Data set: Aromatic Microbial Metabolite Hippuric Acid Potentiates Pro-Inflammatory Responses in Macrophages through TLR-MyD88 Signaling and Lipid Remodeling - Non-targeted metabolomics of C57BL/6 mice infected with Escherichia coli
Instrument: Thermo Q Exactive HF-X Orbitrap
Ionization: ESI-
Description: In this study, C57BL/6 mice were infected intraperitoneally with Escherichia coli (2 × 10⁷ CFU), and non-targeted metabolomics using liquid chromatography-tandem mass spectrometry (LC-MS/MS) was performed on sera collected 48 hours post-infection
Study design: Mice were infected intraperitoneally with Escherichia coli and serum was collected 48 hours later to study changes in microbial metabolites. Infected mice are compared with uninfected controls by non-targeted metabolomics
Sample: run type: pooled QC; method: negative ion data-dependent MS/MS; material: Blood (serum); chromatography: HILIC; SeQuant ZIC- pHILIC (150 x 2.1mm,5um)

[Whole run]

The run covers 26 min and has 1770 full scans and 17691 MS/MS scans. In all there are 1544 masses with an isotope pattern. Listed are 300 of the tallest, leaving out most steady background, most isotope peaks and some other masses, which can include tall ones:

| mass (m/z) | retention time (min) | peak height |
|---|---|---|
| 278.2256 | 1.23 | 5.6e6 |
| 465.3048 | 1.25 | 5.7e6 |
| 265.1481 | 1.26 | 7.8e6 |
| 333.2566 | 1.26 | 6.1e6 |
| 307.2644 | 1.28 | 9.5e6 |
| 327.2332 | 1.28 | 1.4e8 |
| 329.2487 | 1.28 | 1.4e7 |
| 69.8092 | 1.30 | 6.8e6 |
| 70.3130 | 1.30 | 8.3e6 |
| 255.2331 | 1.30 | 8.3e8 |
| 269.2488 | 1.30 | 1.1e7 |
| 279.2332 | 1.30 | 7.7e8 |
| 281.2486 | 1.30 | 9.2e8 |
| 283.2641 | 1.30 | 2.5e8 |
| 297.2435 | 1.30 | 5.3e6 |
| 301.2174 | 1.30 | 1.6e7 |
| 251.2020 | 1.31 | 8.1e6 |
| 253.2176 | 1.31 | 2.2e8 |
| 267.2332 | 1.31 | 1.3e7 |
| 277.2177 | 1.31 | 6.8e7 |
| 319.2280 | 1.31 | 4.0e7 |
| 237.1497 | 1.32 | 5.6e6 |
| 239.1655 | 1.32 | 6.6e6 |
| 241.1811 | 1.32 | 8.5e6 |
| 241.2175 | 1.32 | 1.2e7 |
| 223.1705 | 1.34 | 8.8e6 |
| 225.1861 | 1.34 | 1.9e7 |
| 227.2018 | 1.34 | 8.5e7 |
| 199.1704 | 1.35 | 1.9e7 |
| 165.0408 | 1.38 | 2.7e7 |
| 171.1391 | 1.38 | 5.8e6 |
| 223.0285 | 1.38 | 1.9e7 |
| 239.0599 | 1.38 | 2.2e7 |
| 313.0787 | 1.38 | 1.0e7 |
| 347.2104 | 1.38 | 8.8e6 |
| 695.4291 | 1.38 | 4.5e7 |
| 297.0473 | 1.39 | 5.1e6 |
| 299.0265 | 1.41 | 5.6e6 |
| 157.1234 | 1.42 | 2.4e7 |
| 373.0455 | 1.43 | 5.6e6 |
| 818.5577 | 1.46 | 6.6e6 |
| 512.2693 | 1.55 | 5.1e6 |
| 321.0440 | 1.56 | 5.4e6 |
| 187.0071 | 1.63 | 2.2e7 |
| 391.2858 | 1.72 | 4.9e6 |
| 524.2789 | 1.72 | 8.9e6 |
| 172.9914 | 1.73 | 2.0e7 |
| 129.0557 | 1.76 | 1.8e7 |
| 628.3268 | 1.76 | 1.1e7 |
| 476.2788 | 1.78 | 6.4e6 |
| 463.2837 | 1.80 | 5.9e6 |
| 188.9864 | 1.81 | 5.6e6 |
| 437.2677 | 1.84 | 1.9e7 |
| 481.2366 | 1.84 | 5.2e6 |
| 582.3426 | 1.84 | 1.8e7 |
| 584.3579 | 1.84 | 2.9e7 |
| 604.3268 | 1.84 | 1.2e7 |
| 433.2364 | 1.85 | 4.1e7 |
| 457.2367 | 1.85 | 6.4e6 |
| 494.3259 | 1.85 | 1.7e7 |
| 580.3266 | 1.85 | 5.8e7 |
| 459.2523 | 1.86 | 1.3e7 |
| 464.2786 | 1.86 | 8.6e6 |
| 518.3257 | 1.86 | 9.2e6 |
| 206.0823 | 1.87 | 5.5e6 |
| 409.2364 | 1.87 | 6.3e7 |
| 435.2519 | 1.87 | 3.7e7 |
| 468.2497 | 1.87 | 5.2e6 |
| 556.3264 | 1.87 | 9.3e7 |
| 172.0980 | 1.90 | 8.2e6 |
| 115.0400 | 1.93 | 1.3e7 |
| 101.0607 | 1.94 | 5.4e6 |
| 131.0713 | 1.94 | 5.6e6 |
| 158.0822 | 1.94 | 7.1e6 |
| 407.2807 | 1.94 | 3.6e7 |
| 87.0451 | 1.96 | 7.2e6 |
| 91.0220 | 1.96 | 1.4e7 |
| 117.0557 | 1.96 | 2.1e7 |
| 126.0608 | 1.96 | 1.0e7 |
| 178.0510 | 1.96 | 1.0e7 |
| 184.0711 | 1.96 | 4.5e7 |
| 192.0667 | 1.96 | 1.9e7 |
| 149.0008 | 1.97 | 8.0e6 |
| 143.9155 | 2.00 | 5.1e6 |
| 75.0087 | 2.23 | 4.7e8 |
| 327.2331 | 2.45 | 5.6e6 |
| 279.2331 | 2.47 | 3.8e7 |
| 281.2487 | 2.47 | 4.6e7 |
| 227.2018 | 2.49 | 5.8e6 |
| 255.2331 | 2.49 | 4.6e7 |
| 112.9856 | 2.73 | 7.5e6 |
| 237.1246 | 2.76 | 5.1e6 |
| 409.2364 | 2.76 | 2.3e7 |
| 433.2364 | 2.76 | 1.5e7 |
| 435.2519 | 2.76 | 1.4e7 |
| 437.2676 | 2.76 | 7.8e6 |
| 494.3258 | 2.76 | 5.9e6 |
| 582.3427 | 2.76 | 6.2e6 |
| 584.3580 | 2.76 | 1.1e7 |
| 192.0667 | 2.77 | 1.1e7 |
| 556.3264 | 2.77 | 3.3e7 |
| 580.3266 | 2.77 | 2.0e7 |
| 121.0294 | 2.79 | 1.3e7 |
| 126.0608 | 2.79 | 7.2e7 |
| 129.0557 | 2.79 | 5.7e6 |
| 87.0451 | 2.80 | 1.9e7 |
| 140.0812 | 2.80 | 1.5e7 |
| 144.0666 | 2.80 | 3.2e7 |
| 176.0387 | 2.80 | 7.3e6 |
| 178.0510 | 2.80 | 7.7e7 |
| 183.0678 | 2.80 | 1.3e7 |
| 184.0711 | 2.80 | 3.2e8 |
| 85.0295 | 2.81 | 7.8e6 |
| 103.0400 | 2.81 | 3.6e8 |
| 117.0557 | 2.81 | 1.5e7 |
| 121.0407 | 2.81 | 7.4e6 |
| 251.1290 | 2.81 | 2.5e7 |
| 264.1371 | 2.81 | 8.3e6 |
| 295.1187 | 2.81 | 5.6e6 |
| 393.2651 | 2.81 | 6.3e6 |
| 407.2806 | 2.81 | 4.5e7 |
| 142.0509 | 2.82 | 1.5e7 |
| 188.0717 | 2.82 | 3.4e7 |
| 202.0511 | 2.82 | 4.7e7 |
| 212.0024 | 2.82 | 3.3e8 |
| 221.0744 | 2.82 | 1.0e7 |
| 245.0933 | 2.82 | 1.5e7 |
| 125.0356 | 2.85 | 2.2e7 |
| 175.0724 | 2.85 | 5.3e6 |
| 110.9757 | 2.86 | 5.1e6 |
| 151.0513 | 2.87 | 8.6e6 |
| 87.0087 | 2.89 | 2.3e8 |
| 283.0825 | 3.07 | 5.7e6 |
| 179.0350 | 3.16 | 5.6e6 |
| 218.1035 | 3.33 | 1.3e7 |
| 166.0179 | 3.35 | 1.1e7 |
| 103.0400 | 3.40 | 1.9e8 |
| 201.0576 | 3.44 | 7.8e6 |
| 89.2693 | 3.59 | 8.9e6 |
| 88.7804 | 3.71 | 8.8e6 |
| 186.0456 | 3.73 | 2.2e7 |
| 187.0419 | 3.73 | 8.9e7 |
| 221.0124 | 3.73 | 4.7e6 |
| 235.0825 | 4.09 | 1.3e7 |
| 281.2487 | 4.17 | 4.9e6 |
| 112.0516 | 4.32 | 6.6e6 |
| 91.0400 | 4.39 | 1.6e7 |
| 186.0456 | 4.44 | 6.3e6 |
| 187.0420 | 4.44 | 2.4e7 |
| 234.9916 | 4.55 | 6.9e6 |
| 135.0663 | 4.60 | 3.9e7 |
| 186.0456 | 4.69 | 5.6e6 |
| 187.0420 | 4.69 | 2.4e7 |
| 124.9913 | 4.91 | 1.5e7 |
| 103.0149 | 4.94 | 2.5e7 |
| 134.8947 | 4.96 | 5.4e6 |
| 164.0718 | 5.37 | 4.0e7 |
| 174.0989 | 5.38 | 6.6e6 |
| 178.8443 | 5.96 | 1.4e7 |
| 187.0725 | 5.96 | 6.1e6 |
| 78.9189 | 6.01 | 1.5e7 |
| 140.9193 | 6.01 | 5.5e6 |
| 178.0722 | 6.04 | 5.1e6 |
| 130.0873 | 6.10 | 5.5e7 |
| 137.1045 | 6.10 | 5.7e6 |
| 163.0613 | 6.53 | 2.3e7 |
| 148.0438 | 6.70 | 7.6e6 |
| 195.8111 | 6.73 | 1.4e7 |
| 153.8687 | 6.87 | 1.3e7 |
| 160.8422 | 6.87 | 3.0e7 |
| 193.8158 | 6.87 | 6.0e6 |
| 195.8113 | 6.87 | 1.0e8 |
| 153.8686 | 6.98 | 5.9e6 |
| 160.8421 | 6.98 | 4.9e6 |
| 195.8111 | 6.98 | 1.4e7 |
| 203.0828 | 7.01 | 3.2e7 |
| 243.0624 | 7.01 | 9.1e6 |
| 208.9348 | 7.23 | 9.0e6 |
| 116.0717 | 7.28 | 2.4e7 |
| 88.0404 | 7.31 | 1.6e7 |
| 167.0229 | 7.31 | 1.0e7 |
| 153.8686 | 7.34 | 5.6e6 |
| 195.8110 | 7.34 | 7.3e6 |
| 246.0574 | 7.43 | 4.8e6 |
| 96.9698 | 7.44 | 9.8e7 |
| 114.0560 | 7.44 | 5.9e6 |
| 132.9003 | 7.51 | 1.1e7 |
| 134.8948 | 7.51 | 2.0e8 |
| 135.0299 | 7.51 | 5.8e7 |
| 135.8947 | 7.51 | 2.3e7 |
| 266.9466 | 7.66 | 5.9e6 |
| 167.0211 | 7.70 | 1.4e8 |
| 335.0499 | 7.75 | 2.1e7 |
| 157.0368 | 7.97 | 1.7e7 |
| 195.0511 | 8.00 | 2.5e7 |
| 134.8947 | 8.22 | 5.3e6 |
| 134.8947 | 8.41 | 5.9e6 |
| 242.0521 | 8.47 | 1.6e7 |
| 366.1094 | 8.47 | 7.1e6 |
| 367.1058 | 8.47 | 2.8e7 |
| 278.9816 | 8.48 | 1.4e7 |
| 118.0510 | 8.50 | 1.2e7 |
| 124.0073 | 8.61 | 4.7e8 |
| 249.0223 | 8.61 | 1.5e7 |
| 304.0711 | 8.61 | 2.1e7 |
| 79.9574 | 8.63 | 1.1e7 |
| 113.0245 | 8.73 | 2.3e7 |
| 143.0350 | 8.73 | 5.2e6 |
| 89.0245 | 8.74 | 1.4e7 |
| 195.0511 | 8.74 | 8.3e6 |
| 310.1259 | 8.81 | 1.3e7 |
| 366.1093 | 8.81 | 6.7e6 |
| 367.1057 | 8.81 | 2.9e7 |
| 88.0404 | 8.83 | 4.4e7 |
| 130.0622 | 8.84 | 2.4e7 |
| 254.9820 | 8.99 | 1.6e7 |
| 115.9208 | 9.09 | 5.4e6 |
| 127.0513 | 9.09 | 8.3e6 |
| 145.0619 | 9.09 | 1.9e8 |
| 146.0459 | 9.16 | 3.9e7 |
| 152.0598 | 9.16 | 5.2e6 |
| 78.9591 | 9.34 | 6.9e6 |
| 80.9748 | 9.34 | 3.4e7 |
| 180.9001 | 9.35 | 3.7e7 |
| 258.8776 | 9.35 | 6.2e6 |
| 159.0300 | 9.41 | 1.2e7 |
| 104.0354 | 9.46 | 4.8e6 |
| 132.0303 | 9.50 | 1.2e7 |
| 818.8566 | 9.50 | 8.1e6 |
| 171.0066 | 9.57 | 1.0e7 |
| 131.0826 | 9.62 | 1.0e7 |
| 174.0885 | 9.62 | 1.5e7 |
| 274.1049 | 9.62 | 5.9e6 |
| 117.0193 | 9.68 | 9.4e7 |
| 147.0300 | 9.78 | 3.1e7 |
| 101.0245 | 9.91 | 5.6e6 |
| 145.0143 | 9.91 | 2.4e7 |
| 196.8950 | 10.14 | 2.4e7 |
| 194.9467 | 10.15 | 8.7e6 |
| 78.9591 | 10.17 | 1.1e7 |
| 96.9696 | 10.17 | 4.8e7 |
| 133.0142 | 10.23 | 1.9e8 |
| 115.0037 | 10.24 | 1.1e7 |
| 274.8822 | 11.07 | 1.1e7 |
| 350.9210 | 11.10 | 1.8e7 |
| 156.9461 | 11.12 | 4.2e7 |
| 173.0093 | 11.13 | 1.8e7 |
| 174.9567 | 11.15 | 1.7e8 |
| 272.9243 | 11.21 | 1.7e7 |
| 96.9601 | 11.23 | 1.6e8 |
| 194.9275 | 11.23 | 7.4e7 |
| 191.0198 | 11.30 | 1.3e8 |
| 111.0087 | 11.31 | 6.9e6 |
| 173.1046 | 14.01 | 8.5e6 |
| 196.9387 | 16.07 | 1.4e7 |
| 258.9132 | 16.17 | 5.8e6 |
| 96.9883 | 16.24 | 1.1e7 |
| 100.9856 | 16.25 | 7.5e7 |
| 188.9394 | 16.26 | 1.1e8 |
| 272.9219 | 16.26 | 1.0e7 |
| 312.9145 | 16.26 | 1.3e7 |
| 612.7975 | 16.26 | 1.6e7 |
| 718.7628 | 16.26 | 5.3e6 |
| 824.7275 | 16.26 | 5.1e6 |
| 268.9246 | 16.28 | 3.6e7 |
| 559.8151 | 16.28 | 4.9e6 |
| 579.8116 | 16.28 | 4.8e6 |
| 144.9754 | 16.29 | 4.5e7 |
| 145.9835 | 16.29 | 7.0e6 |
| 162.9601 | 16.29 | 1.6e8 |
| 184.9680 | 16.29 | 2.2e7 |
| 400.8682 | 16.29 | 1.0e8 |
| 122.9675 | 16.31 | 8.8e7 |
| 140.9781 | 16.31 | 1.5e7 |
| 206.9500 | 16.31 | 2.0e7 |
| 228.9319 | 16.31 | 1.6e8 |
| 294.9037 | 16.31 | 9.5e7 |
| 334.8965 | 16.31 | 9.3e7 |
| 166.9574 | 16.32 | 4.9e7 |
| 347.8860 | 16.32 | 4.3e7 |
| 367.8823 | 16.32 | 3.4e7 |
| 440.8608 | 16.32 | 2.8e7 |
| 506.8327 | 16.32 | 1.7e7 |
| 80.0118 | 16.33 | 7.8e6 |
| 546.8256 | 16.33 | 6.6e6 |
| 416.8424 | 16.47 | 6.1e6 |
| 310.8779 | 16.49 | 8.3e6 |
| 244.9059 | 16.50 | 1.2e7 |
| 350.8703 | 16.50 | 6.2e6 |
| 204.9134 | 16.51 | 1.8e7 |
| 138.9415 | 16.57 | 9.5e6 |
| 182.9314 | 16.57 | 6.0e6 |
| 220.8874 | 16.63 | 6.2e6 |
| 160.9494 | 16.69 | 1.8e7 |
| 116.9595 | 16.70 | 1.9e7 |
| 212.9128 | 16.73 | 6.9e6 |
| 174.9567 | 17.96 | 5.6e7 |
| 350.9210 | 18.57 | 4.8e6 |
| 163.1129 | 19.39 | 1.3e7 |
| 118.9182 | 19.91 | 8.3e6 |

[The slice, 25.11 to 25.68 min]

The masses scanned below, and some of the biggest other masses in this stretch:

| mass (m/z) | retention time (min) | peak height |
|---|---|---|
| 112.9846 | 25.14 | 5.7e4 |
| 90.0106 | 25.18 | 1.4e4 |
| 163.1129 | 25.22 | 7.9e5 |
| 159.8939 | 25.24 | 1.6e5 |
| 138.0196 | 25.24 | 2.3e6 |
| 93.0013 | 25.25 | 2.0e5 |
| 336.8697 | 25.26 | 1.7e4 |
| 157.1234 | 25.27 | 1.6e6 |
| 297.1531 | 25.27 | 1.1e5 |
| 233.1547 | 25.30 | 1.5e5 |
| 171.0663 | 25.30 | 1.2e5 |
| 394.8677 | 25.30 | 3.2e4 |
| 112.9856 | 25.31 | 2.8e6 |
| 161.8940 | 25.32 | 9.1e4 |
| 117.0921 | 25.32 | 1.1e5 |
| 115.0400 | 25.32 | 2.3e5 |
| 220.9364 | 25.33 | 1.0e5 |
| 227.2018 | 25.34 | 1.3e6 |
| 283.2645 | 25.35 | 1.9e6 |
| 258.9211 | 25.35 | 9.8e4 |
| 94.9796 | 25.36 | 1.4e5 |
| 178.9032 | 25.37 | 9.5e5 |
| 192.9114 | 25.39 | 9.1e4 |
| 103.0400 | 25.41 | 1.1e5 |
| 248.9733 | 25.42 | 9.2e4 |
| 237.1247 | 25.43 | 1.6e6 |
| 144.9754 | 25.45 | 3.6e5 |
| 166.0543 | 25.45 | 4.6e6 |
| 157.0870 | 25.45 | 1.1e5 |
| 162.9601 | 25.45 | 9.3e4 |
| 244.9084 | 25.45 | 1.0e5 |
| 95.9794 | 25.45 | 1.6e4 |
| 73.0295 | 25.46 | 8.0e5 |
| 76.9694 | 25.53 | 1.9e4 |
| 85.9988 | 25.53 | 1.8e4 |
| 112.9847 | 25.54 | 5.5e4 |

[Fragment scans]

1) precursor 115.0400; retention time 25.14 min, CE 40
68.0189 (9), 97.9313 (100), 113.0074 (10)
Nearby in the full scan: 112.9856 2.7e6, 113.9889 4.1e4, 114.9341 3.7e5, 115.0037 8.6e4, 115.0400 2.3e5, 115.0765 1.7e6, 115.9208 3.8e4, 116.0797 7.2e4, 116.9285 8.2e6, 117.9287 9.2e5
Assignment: Ion formula probably C5H7O3-. The spectrum may be mixed.

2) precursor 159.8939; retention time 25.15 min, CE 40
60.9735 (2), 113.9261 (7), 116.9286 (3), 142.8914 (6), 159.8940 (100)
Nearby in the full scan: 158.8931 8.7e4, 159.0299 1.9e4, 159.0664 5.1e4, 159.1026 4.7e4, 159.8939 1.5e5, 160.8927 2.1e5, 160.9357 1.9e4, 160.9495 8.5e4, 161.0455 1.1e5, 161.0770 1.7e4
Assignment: Likely inorganic or metal-containing ion. Confidence 0.80.

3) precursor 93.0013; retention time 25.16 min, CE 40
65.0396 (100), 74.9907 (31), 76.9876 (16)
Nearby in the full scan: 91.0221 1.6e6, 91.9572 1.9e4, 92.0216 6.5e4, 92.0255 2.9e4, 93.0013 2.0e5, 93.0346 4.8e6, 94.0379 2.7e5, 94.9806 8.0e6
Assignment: Ion formula probably C2H5O2S-. Another ion of the same compound would help confirm this. The spectrum may be mixed.

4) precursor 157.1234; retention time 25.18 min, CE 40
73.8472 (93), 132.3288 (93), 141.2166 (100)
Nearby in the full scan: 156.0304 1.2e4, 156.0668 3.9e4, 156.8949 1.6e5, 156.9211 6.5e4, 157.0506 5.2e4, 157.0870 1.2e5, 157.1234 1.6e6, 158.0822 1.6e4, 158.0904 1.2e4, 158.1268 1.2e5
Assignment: Ion formula probably C9H17O2-. A better scan would help confirm this. Some main peaks are unassigned, so the spectrum may be mixed.

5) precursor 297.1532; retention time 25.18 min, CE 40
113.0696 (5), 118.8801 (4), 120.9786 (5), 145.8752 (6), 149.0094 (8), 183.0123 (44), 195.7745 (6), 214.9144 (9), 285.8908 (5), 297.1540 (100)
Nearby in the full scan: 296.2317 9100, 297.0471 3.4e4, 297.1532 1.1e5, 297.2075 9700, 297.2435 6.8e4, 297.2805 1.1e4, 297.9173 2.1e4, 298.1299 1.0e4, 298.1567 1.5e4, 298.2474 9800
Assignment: Composition C16H25O3S-; not identified further. A better scan would help confirm this. The spectrum may be mixed.

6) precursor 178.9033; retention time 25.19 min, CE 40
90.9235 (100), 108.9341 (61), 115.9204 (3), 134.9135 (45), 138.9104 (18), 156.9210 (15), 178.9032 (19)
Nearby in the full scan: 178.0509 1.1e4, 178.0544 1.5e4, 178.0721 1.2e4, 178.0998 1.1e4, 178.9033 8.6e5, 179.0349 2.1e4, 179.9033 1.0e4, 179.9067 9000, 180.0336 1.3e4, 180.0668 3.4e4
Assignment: Likely inorganic or metal-containing ion. Confidence 0.80.

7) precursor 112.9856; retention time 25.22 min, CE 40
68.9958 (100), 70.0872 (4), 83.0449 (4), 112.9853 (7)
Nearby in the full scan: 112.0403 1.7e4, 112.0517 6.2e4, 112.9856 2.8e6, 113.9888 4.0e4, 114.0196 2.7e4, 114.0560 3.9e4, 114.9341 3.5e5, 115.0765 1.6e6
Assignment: [M-H]- of C2HF3O2; best candidate, uncertain: Trifluoroacetic acid, O=C(O)C(F)(F)F. Confidence 0.65.
Peak assignments: m/z 68.9958 CF3- (CO2 lost); m/z 112.9853 C2F3O2- (precursor)
Possible structures for C2HF3O2 [M-H]- (probability): Trifluoroacetic acid, O=C(O)C(F)(F)F 0.65; 2,2-difluoro-2-hydroxyacetyl fluoride, O=C(F)C(O)(F)F 0.06; difluoromethyl carbonofluoridate, O=C(F)OC(F)F 0.04; none of these 0.25

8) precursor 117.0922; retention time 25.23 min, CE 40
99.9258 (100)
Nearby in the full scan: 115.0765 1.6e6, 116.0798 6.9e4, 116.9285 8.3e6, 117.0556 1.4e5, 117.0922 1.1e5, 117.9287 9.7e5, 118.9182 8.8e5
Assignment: Ion formula probably C6H13O2-. The spectrum may be mixed.

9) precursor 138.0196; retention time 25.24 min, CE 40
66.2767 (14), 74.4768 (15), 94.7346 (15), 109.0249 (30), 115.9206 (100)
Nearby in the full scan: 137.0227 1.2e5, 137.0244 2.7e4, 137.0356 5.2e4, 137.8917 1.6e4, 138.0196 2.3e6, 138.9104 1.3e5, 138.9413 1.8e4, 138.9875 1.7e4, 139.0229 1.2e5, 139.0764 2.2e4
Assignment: Ion formula probably C6H4NO3-. Some main peaks are unassigned, so the spectrum may be mixed.

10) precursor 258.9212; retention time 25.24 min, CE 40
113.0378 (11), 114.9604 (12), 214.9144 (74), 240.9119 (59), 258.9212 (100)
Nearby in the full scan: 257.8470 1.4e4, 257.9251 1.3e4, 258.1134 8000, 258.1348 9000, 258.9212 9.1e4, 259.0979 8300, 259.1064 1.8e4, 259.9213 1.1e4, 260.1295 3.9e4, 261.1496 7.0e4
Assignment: Likely inorganic or metal-containing ion. Confidence 0.65.

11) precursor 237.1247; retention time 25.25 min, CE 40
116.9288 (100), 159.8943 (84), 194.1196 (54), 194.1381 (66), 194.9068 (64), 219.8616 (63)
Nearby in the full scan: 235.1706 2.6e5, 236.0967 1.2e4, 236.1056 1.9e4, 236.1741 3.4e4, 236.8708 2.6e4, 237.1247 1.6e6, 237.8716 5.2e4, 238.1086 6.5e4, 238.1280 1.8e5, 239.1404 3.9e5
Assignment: Ion C12H17N2O3-, likely [M-H]- of C12H18N2O3; structure open. Some main peaks are unassigned, so the spectrum may be mixed.

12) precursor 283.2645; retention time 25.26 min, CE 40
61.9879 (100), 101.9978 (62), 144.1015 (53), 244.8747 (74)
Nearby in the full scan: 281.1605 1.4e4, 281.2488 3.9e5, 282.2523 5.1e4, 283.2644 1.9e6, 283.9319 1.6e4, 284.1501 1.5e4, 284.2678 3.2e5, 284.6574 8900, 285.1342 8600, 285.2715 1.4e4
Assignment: Composition C18H35O2-; not identified further. Some main peaks are unassigned, so the spectrum may be mixed.

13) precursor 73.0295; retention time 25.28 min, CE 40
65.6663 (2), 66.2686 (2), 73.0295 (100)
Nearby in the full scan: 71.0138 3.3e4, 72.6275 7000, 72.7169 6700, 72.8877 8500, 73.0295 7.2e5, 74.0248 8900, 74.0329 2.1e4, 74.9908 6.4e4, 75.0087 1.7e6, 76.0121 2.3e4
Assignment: Composition C3H5O2-; not identified further. May be an in-source fragment.

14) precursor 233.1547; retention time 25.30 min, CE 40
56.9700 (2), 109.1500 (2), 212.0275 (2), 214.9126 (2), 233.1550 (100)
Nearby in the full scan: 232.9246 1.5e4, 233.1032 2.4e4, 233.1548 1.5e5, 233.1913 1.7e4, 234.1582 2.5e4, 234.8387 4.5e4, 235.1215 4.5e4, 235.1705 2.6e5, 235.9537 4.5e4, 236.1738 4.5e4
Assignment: Ion formula probably C15H21O2-.

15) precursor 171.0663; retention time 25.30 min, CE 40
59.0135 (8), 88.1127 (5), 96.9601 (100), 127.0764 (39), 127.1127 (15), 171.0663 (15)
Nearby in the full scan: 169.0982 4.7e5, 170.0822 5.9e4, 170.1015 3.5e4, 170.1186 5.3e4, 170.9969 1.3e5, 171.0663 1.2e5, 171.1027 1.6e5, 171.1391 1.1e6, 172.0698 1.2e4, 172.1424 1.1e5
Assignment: Composition C8H11O4-; not identified further. The spectrum may be mixed.

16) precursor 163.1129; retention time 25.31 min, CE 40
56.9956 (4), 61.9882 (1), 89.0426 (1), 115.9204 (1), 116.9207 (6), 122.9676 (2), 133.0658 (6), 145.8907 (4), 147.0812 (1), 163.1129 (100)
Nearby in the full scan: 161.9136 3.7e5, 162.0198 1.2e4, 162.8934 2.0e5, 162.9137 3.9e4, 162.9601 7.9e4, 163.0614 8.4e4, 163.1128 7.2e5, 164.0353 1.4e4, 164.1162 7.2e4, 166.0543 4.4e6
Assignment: Composition C11H15O-; not identified further.

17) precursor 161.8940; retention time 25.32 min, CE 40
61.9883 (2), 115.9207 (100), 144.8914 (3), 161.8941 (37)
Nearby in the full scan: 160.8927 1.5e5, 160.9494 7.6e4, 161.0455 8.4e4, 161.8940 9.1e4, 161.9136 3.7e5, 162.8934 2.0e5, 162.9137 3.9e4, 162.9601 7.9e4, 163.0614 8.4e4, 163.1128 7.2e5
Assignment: Likely inorganic or metal-containing ion. Confidence 0.80. The spectrum may be mixed.

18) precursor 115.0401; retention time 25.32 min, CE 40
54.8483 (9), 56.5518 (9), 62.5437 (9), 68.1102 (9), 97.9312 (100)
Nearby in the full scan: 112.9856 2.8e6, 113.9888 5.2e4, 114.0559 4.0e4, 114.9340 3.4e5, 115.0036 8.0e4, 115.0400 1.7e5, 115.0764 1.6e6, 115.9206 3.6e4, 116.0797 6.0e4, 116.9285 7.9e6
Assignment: Composition C5H7O3-; not identified further. A better scan would help confirm this. The spectrum may be mixed.

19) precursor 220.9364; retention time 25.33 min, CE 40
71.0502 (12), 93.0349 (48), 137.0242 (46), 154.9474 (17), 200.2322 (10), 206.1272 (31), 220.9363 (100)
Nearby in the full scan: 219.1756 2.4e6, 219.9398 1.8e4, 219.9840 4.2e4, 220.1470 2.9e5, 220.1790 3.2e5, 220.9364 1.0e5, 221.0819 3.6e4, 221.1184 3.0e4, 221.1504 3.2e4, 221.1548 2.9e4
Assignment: No annotation. The spectrum may be mixed.

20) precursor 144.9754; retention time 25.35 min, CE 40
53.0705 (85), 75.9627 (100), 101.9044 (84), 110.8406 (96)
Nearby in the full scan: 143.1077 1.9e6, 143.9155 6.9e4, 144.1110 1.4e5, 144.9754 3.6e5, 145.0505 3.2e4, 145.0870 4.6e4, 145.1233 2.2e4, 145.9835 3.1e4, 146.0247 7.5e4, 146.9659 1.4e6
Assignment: Likely inorganic or metal-containing ion. Confidence 0.65.

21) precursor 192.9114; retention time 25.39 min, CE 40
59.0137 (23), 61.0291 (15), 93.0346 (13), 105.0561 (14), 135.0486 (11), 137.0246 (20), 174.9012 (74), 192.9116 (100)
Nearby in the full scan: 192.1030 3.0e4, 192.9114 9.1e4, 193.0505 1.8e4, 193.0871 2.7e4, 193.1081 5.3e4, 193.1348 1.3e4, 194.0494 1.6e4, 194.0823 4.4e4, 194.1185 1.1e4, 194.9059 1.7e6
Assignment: Precursor loses H2O to 174.9012. The spectrum may be mixed.

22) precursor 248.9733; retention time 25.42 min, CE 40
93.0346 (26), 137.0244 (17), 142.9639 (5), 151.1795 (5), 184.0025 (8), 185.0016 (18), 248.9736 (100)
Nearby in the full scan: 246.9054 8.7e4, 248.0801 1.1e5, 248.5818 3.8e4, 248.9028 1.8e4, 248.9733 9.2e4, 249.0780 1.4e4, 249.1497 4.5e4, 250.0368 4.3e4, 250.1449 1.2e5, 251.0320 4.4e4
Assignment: Tentative formulas, best first: C9H7Cl2O4-, score 0.13. The spectrum may be mixed.

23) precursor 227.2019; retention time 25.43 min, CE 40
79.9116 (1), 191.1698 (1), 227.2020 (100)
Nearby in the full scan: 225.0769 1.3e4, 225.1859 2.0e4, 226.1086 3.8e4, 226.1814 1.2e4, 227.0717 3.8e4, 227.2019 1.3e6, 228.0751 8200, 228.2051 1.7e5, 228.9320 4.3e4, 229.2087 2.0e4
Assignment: Composition C14H27O2-; not identified further. A better scan would help confirm this.

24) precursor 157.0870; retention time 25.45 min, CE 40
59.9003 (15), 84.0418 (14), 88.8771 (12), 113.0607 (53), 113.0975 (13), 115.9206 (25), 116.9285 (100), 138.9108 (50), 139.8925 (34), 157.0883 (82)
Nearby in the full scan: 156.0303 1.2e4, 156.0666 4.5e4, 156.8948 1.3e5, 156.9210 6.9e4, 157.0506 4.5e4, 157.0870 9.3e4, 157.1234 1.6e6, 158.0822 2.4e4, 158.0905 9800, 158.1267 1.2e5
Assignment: Ion C8H13O3-, likely [M-H]- of C8H14O3; structure open. The spectrum may be mixed.

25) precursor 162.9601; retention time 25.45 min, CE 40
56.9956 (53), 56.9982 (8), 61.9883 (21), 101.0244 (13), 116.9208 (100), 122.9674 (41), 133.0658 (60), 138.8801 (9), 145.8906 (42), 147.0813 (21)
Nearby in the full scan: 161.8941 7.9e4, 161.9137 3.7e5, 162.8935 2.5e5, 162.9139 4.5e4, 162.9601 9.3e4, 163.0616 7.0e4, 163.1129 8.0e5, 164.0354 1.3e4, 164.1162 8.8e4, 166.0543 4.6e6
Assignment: Unassigned. The spectrum may be mixed.

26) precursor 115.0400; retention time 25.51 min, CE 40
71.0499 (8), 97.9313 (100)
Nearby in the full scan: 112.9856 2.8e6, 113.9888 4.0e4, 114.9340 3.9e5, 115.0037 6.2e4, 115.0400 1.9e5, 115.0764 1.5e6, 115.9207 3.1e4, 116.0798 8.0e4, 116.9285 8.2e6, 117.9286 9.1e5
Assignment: Ion C5H7O3-, likely [M-H]- of C5H8O3; structure open. The spectrum may be mixed.

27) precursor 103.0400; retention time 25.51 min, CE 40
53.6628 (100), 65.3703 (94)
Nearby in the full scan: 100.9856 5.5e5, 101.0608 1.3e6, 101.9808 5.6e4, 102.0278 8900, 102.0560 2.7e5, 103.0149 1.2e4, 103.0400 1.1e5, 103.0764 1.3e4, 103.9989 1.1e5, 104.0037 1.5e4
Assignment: Ion formula probably C4H7O3-. Another ion of the same compound would help confirm this. Some main peaks are unassigned, so the spectrum may be mixed.

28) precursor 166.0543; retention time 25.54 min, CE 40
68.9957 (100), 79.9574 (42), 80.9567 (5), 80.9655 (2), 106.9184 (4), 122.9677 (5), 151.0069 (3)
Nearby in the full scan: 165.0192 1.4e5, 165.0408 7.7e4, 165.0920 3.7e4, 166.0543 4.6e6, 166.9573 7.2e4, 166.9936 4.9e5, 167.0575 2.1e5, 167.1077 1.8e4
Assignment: Ion formula probably C5H12NO3S-. A better scan would help confirm this. Some main peaks are unassigned, so the spectrum may be mixed.

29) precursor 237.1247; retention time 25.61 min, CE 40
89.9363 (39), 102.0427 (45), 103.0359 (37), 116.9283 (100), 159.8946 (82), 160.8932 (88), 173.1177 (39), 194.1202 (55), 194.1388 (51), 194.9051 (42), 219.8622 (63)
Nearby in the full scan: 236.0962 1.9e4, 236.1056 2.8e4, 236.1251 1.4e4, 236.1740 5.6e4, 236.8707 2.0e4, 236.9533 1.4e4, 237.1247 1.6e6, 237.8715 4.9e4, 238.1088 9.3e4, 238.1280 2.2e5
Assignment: Ion C12H17N2O3-, likely [M-H]- of C12H18N2O3; structure open. Some main peaks are unassigned, so the spectrum may be mixed.

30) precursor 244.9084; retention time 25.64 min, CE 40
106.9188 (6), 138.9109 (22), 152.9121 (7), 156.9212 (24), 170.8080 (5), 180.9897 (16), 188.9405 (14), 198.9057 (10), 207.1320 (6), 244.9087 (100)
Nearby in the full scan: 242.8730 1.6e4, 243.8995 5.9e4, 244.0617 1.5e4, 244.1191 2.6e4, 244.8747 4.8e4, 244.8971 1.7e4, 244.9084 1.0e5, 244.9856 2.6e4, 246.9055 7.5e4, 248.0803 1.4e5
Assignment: Likely inorganic or metal-containing ion. Confidence 0.80.

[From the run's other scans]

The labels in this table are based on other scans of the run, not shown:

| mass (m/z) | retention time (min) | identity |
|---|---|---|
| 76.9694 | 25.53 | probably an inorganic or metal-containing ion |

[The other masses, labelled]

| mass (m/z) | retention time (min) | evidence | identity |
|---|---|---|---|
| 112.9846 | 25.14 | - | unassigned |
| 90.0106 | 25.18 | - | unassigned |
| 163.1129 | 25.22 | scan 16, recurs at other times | probably C11H15O- (perhaps background, or a peak's tail) |
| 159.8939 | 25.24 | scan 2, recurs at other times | probably an inorganic or metal-containing ion (perhaps background, or a peak's tail) |
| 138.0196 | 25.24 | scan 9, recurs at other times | tentatively C6H4NO3- (the spectrum may be mixed) (perhaps background, or a peak's tail) |
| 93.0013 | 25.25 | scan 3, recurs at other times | tentatively C2H5O2S- (the spectrum may be mixed) (perhaps background, or a peak's tail) |
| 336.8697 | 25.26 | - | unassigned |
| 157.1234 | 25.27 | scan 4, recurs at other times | tentatively C9H17O2- (the spectrum may be mixed) (perhaps background, or a peak's tail) |
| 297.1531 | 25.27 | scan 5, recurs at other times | probably C16H25O3S- (the spectrum may be mixed) (perhaps background, or a peak's tail) |
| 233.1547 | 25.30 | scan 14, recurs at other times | tentatively C15H21O2- (perhaps background, or a peak's tail) |
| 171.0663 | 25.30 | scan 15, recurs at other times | probably C8H11O4- (the spectrum may be mixed) (perhaps background, or a peak's tail) |
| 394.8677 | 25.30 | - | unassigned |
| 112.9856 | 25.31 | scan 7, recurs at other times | tentatively Trifluoroacetic acid, C2HF3O2 [M-H]-, usually a lab contaminant (perhaps background, or a peak's tail) |
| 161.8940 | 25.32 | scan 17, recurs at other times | probably an inorganic or metal-containing ion (perhaps background, or a peak's tail) |
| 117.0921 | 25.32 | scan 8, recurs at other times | tentatively C6H13O2- (the spectrum may be mixed) (perhaps background, or a peak's tail) |
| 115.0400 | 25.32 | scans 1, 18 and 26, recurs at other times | probably C5H8O3 [M-H]- (the spectrum may be mixed) (perhaps background, or a peak's tail) |
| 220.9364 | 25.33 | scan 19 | unassigned |
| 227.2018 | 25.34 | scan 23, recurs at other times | probably C14H27O2- (perhaps background, or a peak's tail) |
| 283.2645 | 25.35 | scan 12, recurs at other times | probably C18H35O2- (the spectrum may be mixed) (perhaps background, or a peak's tail) |
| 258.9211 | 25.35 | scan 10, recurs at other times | probably an inorganic or metal-containing ion (perhaps background, or a peak's tail) |
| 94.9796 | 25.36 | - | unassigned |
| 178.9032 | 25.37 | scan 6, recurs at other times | probably an inorganic or metal-containing ion (perhaps background, or a peak's tail) |
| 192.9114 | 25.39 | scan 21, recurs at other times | unassigned (perhaps background, or a peak's tail) |
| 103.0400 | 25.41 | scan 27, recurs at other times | tentatively C4H7O3- (the spectrum may be mixed) (perhaps background, or a peak's tail) |
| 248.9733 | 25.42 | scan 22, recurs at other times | unassigned (perhaps background, or a peak's tail) |
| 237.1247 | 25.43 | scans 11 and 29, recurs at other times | probably C12H18N2O3 [M-H]- (the spectrum may be mixed) (perhaps background, or a peak's tail) |
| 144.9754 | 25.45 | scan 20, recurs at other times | probably an inorganic or metal-containing ion (perhaps background, or a peak's tail) |
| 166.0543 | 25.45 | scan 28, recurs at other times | tentatively C5H12NO3S- (the spectrum may be mixed) (perhaps background, or a peak's tail) |
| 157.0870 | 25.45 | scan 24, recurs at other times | probably C8H14O3 [M-H]- (the spectrum may be mixed) (perhaps background, or a peak's tail) |
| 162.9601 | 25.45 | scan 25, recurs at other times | unassigned (perhaps background, or a peak's tail) |
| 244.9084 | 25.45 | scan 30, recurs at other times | probably an inorganic or metal-containing ion (perhaps background, or a peak's tail) |
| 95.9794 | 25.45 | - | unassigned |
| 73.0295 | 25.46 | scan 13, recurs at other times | probably C3H5O2- (perhaps background, or a peak's tail) |
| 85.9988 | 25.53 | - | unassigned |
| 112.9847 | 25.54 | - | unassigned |